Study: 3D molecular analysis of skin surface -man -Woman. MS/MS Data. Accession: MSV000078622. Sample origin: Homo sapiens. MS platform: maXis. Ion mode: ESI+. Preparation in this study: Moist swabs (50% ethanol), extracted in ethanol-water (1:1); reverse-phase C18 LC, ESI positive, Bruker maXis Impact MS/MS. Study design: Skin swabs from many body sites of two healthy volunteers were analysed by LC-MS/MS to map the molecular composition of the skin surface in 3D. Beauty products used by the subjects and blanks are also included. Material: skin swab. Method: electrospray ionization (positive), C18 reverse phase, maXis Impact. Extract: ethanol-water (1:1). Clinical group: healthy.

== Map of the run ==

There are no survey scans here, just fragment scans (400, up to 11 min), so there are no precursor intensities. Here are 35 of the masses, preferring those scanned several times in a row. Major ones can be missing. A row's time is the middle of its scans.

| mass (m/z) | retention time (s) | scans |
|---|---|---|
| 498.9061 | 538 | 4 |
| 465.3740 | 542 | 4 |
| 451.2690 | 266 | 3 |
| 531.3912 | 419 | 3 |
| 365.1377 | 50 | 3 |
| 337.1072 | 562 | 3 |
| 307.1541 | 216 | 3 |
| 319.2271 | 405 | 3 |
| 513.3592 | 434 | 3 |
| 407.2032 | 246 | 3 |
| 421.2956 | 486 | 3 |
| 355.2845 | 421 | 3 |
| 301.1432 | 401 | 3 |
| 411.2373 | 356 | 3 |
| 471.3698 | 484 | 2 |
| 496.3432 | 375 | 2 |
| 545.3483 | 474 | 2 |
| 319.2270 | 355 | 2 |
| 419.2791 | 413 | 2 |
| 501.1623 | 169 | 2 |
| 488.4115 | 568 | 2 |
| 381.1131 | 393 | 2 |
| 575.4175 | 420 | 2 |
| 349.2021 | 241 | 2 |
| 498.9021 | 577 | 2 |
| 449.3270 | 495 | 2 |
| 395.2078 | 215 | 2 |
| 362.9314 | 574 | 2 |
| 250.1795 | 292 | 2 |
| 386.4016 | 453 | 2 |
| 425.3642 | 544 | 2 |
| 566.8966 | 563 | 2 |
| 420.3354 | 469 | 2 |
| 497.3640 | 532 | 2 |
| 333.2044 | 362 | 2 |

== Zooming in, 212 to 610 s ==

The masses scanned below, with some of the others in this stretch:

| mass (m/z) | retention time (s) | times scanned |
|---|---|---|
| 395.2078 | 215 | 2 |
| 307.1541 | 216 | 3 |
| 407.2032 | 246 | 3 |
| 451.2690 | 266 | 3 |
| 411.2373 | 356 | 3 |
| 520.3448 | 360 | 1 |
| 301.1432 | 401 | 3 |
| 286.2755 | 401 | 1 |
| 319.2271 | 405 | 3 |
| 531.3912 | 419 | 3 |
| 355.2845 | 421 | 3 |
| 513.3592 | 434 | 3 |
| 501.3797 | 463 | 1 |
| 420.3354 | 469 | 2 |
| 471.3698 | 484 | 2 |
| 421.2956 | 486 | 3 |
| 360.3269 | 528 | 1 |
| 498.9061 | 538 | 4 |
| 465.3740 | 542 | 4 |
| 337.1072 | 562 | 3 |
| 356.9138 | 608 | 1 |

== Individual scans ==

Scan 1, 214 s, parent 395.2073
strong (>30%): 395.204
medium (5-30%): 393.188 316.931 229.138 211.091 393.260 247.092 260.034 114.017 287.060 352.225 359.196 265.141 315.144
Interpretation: Ion formula probably C19H32NaO7+. Another ion of the same compound would help confirm this.

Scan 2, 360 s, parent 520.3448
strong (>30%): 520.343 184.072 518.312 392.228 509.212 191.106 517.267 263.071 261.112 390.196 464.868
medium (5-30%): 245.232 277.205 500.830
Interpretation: Ion formula probably C26H51NO7P+. This scan alone may not settle the call.

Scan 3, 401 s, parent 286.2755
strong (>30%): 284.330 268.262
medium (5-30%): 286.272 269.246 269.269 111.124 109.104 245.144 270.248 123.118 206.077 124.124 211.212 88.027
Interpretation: Ion formula probably C17H36NO2+.

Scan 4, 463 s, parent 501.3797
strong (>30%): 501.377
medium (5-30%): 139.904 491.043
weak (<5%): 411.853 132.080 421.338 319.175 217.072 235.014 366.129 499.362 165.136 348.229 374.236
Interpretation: Ion formula probably C26H54NaO7+. Another ion of the same compound would help confirm this.

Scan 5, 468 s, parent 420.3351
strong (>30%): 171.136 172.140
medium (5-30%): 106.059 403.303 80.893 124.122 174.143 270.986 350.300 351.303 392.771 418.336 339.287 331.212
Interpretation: Tentatively Triethylene glycol bis(2-ethylhexanoate), CCCCC(CC)C(=O)OCCOCCOCCOC(=O)C(CC)CCCC (C22H42O6, [M+NH4]+). This scan alone may not settle the call.
Peak formulas, by exact mass: 171.136 = C10H19O2+ | 339.287 = C21H39O3+ | 403.303 = C22H43O6+ (loss of NH3)
Possible structures for C22H42O6 [M+NH4]+ (probability): Triethylene glycol bis(2-ethylhexanoate), CCCCC(CC)C(=O)OCCOCCOCCOC(=O)C(CC)CCCC, p=0.52 | something else, p=0.48

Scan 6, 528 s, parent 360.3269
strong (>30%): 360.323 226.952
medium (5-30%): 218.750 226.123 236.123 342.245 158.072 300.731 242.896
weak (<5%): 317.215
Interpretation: Ion formula probably C22H43NNaO+. Another ion of the same compound would help confirm this.

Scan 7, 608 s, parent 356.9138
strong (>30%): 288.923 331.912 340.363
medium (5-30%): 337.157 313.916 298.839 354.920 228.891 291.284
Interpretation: Likely inorganic or metal-containing ion.

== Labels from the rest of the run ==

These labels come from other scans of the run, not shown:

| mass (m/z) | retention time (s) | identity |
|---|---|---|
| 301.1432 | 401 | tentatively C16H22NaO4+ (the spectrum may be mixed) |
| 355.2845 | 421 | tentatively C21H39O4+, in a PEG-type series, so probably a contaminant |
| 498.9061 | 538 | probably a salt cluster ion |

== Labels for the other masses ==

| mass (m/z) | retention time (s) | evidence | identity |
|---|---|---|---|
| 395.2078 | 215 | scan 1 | tentatively C19H32NaO7+ |
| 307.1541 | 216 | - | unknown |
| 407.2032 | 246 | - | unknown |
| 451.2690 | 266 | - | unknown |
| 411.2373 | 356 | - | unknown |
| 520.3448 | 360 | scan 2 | tentatively C26H51NO7P+ |
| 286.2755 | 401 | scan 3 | tentatively C17H36NO2+ |
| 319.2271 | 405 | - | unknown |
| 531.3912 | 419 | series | probably an ethoxylated polymer, one of a series 44.026 Da apart in neutral mass |
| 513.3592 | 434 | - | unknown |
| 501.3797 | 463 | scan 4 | tentatively C26H54NaO7+ |
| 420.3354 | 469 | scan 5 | tentatively Triethylene glycol bis(2-ethylhexanoate), C22H42O6 [M+NH4]+, usually a lab contaminant |
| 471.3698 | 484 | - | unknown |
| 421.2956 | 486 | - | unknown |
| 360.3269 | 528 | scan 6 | tentatively C22H43NNaO+ |
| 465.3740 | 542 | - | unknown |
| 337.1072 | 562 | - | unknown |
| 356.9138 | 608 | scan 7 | probably an inorganic or metal-containing ion |